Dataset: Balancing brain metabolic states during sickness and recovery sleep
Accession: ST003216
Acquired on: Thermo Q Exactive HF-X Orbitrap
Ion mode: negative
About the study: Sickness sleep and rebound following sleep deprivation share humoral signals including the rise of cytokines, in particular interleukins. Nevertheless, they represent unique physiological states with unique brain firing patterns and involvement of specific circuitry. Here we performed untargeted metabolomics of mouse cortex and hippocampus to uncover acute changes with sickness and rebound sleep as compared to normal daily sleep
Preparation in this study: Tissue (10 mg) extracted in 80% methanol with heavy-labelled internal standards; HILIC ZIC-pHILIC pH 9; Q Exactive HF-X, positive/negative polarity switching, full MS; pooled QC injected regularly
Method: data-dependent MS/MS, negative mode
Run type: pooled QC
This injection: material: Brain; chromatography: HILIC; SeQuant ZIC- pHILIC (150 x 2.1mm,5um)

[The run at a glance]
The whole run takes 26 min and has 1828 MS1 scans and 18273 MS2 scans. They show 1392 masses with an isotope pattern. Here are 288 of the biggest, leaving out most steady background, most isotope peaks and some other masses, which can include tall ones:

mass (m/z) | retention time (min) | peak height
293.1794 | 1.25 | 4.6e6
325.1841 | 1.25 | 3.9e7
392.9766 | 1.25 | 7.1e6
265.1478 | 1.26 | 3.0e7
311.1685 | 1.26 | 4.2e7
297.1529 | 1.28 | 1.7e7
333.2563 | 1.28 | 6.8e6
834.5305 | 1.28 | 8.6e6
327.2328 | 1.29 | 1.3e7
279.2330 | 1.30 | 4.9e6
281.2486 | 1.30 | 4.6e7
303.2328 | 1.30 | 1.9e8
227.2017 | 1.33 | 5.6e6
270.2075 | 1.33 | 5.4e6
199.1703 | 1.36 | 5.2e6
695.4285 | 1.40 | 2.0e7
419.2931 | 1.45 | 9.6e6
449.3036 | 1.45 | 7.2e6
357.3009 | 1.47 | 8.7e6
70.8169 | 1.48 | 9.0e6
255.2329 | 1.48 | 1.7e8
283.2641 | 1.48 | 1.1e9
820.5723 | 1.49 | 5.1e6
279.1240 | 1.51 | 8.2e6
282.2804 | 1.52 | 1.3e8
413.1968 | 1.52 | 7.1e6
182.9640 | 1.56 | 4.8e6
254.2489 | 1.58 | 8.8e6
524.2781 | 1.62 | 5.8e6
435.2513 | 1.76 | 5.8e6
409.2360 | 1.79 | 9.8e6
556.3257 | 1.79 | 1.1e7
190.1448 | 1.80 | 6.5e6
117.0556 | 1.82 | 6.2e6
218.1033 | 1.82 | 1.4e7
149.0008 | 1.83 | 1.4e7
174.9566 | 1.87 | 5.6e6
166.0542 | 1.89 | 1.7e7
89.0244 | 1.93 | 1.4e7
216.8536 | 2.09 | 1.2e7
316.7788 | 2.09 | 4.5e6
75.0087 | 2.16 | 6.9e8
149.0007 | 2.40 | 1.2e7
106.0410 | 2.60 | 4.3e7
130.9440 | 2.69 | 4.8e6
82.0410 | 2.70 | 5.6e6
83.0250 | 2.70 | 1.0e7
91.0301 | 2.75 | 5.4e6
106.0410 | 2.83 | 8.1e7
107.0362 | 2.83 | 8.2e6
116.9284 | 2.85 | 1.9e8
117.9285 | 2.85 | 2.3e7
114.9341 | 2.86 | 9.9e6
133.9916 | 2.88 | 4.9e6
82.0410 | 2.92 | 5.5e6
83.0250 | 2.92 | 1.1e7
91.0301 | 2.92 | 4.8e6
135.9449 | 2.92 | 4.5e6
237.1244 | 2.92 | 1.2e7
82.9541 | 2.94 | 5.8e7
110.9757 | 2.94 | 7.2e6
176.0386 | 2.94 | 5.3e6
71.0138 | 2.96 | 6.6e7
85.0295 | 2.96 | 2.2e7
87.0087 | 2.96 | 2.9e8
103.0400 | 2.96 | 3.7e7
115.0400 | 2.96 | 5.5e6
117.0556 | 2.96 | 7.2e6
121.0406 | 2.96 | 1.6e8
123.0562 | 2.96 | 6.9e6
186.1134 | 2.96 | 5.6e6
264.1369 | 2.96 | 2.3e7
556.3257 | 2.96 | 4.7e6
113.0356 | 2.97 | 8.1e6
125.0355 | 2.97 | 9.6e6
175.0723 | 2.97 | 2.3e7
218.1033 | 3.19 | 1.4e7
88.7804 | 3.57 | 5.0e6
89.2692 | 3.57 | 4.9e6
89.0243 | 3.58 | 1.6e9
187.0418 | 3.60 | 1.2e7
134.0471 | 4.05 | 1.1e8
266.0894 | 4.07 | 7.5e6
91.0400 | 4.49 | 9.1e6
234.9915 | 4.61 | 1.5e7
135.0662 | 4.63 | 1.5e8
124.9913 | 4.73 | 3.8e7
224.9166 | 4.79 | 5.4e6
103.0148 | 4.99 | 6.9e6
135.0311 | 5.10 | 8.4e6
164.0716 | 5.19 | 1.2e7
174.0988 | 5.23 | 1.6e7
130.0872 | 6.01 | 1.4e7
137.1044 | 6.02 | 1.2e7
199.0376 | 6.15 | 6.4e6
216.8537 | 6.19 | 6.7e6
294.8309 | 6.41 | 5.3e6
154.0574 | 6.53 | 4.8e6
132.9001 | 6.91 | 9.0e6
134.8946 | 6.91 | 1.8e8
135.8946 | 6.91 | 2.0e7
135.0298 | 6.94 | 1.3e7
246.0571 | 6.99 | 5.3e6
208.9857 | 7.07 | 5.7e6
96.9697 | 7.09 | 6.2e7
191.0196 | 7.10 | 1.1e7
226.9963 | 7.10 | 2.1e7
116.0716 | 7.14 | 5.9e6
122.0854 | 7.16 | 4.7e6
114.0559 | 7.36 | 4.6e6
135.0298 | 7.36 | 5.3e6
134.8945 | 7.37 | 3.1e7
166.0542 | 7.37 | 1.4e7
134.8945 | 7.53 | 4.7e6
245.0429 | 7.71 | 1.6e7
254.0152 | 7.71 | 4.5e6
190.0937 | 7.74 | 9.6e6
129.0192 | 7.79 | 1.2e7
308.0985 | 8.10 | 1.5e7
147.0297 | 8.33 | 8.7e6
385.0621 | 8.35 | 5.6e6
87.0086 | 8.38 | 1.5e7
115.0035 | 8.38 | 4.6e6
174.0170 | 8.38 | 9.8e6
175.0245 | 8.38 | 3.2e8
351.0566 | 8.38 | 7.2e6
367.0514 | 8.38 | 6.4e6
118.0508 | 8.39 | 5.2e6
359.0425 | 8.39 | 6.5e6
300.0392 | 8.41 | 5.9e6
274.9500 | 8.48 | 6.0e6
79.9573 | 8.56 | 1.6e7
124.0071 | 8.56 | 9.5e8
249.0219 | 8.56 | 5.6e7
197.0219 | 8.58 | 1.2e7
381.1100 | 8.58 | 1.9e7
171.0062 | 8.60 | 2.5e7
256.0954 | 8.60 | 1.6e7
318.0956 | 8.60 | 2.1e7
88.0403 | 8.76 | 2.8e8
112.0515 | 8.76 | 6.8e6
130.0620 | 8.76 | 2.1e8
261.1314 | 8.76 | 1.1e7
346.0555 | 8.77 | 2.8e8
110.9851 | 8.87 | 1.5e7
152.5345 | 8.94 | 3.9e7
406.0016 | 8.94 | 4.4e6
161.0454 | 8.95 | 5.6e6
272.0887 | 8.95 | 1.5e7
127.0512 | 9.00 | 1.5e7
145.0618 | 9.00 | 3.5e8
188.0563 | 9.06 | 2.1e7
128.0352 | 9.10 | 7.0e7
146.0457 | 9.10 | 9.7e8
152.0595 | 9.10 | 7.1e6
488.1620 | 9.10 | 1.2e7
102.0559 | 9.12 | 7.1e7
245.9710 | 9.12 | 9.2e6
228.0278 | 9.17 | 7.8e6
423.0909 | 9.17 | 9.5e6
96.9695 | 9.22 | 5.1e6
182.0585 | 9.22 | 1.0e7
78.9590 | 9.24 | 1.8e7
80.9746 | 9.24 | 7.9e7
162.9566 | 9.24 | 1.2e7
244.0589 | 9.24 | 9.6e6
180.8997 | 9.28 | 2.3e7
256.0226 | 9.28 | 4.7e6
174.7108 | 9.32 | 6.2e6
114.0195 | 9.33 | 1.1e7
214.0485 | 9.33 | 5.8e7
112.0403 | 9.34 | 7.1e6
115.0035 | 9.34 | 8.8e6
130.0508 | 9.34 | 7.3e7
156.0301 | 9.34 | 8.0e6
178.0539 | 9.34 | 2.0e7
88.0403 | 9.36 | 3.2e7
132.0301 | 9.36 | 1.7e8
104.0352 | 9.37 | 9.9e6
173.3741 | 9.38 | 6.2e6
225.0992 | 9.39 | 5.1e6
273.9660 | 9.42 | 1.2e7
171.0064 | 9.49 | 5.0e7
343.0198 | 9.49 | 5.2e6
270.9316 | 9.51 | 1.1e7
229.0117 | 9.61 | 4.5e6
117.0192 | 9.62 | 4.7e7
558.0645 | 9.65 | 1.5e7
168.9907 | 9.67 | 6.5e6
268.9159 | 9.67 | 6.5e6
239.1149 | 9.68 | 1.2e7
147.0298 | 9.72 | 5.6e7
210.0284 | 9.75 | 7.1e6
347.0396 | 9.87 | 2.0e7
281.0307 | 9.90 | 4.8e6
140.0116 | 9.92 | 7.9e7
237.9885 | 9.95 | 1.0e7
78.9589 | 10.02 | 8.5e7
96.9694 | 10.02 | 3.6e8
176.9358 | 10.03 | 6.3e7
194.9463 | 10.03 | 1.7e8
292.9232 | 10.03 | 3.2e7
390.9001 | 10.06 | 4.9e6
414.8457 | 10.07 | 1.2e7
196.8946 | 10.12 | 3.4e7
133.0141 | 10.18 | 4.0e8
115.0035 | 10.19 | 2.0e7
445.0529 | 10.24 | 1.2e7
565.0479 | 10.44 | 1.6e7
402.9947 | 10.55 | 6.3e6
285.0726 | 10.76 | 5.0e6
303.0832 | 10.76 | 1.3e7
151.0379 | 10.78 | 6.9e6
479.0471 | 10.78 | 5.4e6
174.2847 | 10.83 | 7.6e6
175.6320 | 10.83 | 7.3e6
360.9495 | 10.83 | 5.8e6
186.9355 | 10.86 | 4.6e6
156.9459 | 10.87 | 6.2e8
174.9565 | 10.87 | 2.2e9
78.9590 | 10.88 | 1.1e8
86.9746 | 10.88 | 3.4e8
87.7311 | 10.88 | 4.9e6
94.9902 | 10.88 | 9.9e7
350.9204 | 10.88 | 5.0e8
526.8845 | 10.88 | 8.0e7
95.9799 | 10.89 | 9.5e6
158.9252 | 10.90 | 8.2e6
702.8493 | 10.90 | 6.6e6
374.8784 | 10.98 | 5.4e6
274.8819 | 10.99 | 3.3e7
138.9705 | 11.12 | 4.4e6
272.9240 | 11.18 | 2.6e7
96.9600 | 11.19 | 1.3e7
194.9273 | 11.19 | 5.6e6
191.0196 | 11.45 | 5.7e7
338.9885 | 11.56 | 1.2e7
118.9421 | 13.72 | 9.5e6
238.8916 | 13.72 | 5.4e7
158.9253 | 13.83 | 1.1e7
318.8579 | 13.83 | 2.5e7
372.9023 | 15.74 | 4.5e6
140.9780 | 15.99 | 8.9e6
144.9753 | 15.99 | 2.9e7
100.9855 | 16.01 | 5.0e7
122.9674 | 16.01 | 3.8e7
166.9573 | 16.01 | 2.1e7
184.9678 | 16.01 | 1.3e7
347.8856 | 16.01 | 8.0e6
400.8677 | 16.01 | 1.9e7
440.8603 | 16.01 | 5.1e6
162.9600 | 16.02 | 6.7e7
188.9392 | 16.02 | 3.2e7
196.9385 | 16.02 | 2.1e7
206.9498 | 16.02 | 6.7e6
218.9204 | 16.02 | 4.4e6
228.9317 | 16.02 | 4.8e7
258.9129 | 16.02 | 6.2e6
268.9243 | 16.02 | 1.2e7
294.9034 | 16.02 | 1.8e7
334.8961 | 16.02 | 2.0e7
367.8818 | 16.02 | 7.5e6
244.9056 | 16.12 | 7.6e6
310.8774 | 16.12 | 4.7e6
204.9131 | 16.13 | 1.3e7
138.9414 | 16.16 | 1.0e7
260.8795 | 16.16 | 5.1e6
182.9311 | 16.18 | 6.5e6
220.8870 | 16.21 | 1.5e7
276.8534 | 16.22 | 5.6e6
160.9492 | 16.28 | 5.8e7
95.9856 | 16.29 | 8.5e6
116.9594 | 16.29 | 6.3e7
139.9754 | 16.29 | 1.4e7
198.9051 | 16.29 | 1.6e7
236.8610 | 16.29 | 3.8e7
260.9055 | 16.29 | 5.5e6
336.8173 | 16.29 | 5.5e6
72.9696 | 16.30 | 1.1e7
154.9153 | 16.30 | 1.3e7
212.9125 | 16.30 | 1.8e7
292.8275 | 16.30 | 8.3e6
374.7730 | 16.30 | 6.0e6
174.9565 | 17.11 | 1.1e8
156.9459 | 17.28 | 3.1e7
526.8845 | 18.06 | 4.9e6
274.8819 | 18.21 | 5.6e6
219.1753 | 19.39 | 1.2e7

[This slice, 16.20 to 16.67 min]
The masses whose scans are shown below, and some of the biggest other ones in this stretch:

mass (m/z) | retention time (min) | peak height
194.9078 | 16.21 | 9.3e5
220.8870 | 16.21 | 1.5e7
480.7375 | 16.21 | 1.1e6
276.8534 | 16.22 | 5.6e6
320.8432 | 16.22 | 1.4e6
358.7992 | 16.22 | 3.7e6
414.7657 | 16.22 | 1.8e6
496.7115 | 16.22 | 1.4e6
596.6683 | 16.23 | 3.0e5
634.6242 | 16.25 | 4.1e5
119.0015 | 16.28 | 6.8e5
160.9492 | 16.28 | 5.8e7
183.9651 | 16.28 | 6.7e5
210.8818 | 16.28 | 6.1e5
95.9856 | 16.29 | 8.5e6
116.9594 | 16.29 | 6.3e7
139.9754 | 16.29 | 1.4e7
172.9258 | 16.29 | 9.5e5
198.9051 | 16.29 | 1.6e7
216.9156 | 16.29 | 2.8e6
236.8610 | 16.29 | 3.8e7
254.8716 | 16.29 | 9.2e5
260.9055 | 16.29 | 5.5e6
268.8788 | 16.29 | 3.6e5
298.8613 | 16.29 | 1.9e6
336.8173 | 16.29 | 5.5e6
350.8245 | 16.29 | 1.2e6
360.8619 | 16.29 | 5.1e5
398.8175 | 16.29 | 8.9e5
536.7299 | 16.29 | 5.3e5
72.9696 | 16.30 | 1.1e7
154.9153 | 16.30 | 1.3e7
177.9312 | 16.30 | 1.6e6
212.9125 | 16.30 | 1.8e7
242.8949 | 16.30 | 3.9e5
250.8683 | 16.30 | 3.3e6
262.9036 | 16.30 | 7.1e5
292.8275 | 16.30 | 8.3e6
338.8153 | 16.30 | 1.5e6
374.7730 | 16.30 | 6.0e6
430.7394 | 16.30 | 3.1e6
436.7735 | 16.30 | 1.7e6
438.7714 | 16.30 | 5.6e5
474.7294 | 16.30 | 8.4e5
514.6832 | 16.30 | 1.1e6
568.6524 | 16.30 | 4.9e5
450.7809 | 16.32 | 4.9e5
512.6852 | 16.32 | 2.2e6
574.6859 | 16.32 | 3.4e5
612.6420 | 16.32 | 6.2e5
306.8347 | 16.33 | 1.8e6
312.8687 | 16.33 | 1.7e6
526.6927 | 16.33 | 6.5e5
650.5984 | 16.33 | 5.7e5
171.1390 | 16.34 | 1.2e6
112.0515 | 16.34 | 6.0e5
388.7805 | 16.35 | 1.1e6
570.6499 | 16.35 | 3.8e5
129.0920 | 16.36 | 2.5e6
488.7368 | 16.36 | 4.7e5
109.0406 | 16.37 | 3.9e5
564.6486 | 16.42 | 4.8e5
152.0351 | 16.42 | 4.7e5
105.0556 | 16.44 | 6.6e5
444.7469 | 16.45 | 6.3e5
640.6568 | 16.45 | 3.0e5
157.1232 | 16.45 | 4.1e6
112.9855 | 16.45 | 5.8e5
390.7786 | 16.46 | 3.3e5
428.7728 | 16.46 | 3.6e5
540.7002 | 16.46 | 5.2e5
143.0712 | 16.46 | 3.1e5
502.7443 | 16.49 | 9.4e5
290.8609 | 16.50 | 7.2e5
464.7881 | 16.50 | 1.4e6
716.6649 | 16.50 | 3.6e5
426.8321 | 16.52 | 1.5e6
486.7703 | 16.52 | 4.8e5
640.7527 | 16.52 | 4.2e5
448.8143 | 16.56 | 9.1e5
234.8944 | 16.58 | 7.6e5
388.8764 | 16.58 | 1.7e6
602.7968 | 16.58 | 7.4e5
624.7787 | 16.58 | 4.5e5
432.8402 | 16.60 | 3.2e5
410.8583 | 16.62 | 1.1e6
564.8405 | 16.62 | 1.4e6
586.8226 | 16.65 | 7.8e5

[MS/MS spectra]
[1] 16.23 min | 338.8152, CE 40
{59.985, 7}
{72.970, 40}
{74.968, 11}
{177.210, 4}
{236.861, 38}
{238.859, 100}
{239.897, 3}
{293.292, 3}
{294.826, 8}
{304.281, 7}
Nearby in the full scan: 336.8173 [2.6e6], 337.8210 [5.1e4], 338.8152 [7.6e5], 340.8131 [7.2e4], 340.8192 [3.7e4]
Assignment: Likely inorganic or metal-containing ion. Confidence 0.80.

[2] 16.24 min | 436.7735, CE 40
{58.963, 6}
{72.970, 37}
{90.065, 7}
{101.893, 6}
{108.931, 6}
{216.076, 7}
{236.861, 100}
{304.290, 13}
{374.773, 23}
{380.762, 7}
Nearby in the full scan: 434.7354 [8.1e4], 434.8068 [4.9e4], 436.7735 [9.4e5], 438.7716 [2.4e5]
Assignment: Likely inorganic or metal-containing ion. Confidence 0.80.

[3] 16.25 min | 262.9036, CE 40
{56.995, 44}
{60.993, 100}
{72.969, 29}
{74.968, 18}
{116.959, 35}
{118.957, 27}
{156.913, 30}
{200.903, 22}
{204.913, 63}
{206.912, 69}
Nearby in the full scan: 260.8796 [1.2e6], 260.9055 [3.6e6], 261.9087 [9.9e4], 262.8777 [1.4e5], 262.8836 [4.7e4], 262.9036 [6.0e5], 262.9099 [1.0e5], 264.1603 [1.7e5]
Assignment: Likely inorganic or metal-containing ion. Confidence 0.65.

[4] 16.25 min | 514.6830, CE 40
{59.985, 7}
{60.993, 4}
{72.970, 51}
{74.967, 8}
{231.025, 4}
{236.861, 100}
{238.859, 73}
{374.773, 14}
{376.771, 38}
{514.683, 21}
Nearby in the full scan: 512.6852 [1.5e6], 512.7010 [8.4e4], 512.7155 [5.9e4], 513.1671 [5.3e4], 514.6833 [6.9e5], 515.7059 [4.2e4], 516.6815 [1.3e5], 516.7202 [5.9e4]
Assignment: Likely inorganic or metal-containing ion. Confidence 0.80.

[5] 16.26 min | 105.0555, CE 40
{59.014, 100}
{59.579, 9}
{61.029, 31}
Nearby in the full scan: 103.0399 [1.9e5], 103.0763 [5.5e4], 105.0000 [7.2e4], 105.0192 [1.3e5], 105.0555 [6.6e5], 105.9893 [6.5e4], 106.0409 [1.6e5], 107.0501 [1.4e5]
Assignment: [M-H]- of C4H10O3; a weak lead is Diethylene glycol, OCCOCCO or something close to it. Confidence 0.51. Likely class: Organooxygen compounds.
Candidates for C4H10O3 [M-H]-, with the chance of each:
Diethylene glycol, OCCOCCO: 45%
none of these: 55%
Assigned peaks:
61.029 = C2H5O2- (loss of C2H4O)
59.014 = C2H3O2- (loss of C2H6O)

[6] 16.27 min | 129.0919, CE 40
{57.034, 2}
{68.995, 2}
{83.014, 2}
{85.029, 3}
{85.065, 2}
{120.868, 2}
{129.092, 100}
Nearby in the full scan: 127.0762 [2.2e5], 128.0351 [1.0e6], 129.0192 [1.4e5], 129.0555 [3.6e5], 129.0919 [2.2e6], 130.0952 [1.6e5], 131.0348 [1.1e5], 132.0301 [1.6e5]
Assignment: Ion C7H13O2-, likely [M-H]- of C7H14O2; structure open. Confidence 0.94.
Candidates for C7H14O2 [M-H]-, with the chance of each:
2,2-Dimethylpentanoic acid, CCCC(C)(C)C(=O)O: 16%
2-Ethyl-2-methylbutanoic acid, CCC(C)(CC)C(=O)O: 9%
3,4-dimethyl valeric acid, CC(C)C(C)CC(=O)O: 7%
CCCC(C)CC(=O)O: 5%
2,2,3-trimethylbutanoic acid, CC(C)C(C)(C)C(=O)O: 5%
none of these: 58%
Assigned peaks:
129.092 = C7H13O2- precursor
85.065 = C5H9O- (loss of C2H4O)
85.029 = C4H5O2- (loss of C3H8)
57.034 = C3H5O- (loss of C4H8O)

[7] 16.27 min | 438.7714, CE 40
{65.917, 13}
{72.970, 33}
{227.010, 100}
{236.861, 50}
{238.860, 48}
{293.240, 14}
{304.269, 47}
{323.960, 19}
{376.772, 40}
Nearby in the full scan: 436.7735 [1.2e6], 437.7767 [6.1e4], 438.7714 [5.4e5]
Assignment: Likely inorganic or metal-containing ion. Confidence 0.65.

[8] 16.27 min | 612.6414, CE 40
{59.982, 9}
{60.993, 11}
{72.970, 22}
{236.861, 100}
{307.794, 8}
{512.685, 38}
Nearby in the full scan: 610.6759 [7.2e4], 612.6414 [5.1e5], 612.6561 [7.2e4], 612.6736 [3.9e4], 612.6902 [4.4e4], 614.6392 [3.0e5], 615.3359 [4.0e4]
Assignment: Likely inorganic or metal-containing ion. Confidence 0.80.

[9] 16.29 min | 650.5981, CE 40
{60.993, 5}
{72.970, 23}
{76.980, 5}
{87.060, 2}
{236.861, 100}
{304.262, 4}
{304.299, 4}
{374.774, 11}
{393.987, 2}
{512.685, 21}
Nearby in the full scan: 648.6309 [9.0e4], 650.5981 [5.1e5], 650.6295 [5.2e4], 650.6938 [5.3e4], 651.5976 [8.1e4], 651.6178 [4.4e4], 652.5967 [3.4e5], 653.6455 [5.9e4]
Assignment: Likely inorganic or metal-containing ion. Confidence 0.80.

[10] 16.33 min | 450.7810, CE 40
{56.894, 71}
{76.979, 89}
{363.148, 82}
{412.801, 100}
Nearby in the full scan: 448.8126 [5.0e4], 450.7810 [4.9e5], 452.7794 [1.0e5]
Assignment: Likely inorganic or metal-containing ion. Confidence 0.65.

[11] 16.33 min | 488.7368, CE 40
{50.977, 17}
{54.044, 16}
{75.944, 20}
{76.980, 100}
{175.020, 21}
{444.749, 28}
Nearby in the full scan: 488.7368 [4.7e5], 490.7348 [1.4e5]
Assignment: Likely inorganic or metal-containing ion. Confidence 0.65.

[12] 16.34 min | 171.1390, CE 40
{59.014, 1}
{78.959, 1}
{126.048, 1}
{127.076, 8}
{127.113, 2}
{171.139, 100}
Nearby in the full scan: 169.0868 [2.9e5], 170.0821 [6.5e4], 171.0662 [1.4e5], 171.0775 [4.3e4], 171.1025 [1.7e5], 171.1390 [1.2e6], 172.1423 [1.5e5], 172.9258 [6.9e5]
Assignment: Ion C10H19O2-, likely [M-H]- of C10H20O2; structure open. Confidence 0.91.
Candidates for C10H20O2 [M-H]-, with the chance of each:
2,5,5-trimethyl-2-propyl-1,3-dioxane, CCCC1(C)OCC(C)(C)CO1: 8%
2,2,3,5-tetramethylhexanoic acid, CC(C)CC(C)C(C)(C)C(=O)O: 4%
5-methyl-2-propan-2-ylhexanoic acid, CC(C)CCC(C(=O)O)C(C)C: 3%
none of these: 85%
Assigned peaks:
171.139 = C10H19O2- precursor
127.113 = C8H15O- (loss of C2H4O)
127.076 = C7H11O2- (loss of C3H8)
59.014 = C2H3O2- (loss of C8H16)

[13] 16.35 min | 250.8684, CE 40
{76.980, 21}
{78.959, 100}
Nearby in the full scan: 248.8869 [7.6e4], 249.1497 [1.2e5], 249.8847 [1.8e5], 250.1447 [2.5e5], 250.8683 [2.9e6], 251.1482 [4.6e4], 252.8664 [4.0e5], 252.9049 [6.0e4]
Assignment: Likely inorganic or metal-containing ion. This scan alone may not settle the call. Confidence 0.78.

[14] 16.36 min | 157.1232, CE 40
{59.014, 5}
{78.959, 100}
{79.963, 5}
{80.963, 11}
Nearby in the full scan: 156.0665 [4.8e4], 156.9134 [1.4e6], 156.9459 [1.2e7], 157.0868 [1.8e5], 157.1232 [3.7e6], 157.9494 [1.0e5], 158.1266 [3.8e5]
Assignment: Best ion formula, uncertain: C9H17O2-. Much of the strong signal is not assigned to this ion. The spectrum may be mixed.

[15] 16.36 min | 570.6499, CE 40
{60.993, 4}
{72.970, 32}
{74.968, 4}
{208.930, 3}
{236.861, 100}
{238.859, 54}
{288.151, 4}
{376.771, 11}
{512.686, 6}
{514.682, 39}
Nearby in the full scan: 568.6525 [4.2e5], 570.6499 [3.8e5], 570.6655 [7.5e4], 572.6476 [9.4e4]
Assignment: Likely inorganic or metal-containing ion. Confidence 0.65.

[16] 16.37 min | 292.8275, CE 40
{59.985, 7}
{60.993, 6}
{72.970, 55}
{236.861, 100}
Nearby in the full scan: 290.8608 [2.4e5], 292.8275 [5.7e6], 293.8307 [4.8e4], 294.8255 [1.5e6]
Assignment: Likely inorganic or metal-containing ion. Confidence 0.80.

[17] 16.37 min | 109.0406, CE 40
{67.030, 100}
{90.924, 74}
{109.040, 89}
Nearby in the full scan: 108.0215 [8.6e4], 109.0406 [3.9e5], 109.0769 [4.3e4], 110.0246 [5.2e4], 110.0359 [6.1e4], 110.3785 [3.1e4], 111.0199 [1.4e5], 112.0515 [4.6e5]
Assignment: Ion C5H5N2O-, likely [M-H]- of C5H6N2O; structure open. Confidence 0.99.
Assigned peaks:
109.040 = C5H5N2O- precursor
67.030 = C3H3N2- (loss of C2H2O)

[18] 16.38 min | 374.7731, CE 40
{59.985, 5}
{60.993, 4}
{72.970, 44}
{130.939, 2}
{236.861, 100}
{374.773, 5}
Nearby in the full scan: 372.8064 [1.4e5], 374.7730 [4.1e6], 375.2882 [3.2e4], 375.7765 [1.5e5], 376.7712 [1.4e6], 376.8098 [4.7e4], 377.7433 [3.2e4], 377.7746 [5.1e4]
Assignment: Likely inorganic or metal-containing ion. Confidence 0.80.

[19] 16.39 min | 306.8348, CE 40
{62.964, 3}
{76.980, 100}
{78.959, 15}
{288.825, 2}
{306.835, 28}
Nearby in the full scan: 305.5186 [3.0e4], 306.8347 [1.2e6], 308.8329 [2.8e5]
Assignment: Likely inorganic or metal-containing ion. Confidence 0.80.

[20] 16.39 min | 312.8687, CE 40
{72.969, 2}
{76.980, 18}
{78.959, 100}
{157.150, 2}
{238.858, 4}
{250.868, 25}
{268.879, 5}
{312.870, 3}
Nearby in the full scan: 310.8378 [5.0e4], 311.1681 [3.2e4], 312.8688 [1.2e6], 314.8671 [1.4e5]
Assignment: Likely inorganic or metal-containing ion. Confidence 0.80.

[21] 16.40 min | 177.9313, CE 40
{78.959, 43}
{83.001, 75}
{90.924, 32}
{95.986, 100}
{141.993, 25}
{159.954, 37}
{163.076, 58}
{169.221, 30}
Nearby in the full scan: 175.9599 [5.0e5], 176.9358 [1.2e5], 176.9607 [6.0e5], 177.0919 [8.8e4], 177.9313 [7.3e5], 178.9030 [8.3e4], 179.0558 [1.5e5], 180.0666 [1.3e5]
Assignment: Likely inorganic or metal-containing ion. Confidence 0.80.

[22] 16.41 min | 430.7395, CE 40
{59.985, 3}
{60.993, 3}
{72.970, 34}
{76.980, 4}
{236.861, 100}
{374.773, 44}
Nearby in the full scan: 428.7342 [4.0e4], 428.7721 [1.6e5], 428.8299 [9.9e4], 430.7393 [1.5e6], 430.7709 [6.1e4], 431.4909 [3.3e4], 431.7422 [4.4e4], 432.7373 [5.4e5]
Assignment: Likely inorganic or metal-containing ion. Confidence 0.80.

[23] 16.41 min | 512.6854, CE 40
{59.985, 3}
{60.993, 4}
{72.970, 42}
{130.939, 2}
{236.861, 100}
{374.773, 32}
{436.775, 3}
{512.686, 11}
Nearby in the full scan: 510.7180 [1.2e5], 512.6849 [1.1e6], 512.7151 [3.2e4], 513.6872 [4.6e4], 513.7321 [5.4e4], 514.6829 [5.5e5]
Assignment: Likely inorganic or metal-containing ion. Confidence 0.80.

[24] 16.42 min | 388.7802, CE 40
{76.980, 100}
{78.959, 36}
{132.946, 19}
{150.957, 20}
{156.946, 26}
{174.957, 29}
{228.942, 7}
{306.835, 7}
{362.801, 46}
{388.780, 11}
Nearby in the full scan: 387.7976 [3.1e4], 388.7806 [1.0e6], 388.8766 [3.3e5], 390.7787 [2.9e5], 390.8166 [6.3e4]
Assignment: Likely inorganic or metal-containing ion. Confidence 0.80.

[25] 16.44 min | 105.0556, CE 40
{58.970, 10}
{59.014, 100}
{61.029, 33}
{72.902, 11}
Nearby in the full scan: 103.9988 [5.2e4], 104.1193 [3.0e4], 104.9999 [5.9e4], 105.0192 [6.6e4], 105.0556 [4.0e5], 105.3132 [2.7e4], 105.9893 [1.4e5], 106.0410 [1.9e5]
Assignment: Ion C4H9O3-, likely [M-H]- of C4H10O3; structure open. Confidence 0.95.
Candidates for C4H10O3 [M-H]-, with the chance of each:
Diethylene glycol, OCCOCCO: 41%
2-hydroperoxybutan-1-ol, CCC(CO)OO: 20%
1-Deoxy-threitol, CC(O)C(O)CO: 12%
none of these: 27%
Assigned peaks:
61.029 = C2H5O2- (loss of C2H4O)
59.014 = C2H3O2- (loss of C2H6O)

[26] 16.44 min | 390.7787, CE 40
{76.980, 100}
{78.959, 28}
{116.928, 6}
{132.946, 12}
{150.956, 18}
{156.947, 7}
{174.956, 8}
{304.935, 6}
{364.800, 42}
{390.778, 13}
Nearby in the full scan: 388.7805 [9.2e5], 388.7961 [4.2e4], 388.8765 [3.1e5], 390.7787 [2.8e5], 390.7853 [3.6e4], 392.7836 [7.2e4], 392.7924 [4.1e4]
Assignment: Likely inorganic or metal-containing ion. Confidence 0.65.

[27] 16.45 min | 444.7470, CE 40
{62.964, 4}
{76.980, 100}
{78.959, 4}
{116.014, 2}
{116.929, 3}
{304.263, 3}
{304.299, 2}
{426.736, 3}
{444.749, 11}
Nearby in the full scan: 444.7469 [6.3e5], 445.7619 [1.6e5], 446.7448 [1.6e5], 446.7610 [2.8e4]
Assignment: Likely inorganic or metal-containing ion. Confidence 0.80.

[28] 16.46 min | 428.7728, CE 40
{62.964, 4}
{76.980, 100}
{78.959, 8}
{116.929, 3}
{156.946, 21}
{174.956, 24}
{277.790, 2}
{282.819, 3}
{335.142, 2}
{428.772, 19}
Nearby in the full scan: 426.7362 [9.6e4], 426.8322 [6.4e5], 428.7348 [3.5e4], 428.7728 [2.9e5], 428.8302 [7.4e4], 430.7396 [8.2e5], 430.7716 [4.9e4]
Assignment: Likely inorganic or metal-containing ion. Confidence 0.80.

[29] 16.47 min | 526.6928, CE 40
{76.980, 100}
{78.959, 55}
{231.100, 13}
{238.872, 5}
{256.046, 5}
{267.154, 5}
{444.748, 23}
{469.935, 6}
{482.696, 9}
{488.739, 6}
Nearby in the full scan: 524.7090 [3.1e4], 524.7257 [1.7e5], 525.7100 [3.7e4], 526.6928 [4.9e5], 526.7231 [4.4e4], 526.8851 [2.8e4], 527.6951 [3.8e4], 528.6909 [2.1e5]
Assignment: Likely inorganic or metal-containing ion. Confidence 0.80.

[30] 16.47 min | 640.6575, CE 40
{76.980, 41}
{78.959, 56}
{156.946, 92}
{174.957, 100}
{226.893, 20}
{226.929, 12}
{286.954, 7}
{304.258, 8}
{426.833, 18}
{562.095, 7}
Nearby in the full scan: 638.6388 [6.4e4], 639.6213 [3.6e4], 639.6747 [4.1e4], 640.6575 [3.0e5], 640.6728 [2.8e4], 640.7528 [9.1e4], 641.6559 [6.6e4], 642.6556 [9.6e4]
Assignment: Likely inorganic or metal-containing ion. Confidence 0.65.

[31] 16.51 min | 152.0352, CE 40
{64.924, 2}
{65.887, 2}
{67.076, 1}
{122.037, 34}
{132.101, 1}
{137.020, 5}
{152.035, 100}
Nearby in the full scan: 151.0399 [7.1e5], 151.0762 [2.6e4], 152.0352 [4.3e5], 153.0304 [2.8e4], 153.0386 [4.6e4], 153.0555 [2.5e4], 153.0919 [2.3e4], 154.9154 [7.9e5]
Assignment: The ion is C7H6NO3-. This scan alone may not settle the call.

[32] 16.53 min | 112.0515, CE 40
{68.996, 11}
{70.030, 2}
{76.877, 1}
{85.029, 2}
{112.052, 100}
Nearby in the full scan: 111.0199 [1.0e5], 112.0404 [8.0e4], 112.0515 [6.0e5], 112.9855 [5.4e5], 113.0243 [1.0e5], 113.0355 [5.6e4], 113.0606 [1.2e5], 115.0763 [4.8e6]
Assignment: The ion is C4H6N3O-. This scan alone may not settle the call.

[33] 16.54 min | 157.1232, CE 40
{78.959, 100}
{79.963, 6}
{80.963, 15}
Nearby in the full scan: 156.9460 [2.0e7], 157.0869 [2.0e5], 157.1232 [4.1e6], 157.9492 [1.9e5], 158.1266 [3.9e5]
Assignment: Best ion formula, uncertain: C9H17O2-. Much of the strong signal is not assigned to this ion. The spectrum may be mixed.

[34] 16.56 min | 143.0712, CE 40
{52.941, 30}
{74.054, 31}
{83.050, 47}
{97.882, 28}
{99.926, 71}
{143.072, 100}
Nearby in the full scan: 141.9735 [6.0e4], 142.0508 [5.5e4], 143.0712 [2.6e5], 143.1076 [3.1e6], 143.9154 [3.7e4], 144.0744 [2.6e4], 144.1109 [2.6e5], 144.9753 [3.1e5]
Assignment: The ion is C7H11O3-. The spectrum may be mixed.

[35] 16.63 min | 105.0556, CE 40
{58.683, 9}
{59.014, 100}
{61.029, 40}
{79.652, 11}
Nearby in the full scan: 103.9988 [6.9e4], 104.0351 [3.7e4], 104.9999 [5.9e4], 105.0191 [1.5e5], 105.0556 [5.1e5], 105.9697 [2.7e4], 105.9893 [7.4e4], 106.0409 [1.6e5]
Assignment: [M-H]- of C4H10O3; a weak lead is Diethylene glycol, OCCOCCO or something close to it. Confidence 0.51. Likely class: Organooxygen compounds.
Candidates for C4H10O3 [M-H]-, with the chance of each:
Diethylene glycol, OCCOCCO: 45%
none of these: 55%
Assigned peaks:
61.029 = C2H5O2- (loss of C2H4O)
59.014 = C2H3O2- (loss of C2H6O)

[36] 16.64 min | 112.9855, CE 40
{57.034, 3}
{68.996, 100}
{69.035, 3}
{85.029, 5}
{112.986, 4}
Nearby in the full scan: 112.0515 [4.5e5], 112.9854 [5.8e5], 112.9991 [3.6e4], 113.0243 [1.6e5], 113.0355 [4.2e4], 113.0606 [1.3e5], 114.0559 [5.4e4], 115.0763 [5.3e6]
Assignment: [M-H]- of C2HF3O2; a weak lead is Trifluoroacetic acid, O=C(O)C(F)(F)F or something close to it. Confidence 0.52.
Candidates for C2HF3O2 [M-H]-, with the chance of each:
Trifluoroacetic acid, O=C(O)C(F)(F)F: 49%
none of these: 51%
Assigned peaks:
112.986 = C2F3O2- precursor
68.996 = CF3- (loss of CO2)

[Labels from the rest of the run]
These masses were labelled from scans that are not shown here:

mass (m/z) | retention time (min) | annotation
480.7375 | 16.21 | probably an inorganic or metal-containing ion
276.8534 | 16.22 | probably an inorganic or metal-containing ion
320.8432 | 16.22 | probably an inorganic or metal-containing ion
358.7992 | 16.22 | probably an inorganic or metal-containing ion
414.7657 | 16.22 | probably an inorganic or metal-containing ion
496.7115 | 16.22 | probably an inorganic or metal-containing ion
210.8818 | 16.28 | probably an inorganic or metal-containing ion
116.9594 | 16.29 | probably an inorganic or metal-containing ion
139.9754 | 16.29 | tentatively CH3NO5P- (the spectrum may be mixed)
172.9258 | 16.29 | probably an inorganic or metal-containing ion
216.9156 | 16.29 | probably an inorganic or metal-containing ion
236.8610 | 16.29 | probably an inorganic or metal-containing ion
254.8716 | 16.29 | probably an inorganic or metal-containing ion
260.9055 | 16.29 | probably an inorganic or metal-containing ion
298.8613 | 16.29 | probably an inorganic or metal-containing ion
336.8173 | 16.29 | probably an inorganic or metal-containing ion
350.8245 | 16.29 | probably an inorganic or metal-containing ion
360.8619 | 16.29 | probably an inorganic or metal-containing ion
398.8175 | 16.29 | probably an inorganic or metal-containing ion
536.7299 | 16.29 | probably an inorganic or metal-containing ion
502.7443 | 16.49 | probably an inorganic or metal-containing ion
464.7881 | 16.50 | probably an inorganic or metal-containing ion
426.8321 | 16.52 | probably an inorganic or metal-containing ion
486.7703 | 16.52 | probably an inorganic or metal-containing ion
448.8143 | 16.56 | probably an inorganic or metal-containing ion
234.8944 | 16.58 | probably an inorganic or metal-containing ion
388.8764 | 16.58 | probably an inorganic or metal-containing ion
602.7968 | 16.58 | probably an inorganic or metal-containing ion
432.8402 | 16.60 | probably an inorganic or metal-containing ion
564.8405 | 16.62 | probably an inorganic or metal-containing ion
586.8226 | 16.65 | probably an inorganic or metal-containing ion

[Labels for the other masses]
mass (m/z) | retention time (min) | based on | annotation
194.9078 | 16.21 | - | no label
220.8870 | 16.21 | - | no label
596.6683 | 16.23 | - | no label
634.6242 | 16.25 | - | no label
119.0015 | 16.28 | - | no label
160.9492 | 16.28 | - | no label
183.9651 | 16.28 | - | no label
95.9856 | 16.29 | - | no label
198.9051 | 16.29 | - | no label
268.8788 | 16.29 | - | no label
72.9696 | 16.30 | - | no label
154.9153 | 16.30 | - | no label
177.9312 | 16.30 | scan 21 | probably an inorganic or metal-containing ion
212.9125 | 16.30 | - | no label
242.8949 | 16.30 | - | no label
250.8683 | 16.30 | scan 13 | probably an inorganic or metal-containing ion
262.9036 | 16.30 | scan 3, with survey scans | probably an isotope peak of 260.9055
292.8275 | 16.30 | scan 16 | probably an inorganic or metal-containing ion
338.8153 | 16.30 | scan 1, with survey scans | probably an isotope peak of 336.8173
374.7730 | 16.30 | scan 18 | probably an inorganic or metal-containing ion
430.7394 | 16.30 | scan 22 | probably an inorganic or metal-containing ion
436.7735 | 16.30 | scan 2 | probably an inorganic or metal-containing ion
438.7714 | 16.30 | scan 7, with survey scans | probably an isotope peak of 436.7735
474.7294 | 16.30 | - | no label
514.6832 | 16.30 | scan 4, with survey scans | probably an isotope peak of 512.6852
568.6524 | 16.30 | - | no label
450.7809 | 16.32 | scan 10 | probably an inorganic or metal-containing ion
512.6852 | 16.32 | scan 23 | probably an inorganic or metal-containing ion
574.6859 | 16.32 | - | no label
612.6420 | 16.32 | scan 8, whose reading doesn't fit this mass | no label
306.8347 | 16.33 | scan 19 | probably an inorganic or metal-containing ion
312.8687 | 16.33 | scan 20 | probably an inorganic or metal-containing ion
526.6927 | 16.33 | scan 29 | probably an inorganic or metal-containing ion
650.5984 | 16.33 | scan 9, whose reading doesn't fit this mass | no label
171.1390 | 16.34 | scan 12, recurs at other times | probably C10H20O2 [M-H]- (perhaps background, or a peak's tail)
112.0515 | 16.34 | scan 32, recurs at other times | probably C4H6N3O- (perhaps background, or a peak's tail)
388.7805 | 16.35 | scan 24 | probably an inorganic or metal-containing ion
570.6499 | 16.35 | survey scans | probably an isotope peak of 568.6524
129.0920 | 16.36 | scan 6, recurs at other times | probably C7H14O2 [M-H]- (perhaps background, or a peak's tail)
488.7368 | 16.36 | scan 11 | probably an inorganic or metal-containing ion
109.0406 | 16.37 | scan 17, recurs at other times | probably C5H6N2O [M-H]- (perhaps background, or a peak's tail)
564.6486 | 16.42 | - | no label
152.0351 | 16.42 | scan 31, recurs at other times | probably C7H6NO3- (perhaps background, or a peak's tail)
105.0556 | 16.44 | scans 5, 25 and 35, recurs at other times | tentatively Diethylene glycol or an isomer, C4H10O3 [M-H]-, usually a lab contaminant (perhaps background, or a peak's tail)
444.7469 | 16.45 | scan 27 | probably an inorganic or metal-containing ion
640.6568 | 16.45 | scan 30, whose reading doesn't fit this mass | no label
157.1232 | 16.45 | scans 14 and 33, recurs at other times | tentatively C9H17O2- (the spectrum may be mixed) (perhaps background, or a peak's tail)
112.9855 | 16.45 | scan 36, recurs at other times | tentatively Trifluoroacetic acid or an isomer, C2HF3O2 [M-H]-, usually a lab contaminant (perhaps background, or a peak's tail)
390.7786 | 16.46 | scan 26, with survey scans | probably an isotope peak of 388.7805
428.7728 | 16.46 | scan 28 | probably an inorganic or metal-containing ion
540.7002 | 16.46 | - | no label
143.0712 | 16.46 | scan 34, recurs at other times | probably C7H11O3- (the spectrum may be mixed) (perhaps background, or a peak's tail)
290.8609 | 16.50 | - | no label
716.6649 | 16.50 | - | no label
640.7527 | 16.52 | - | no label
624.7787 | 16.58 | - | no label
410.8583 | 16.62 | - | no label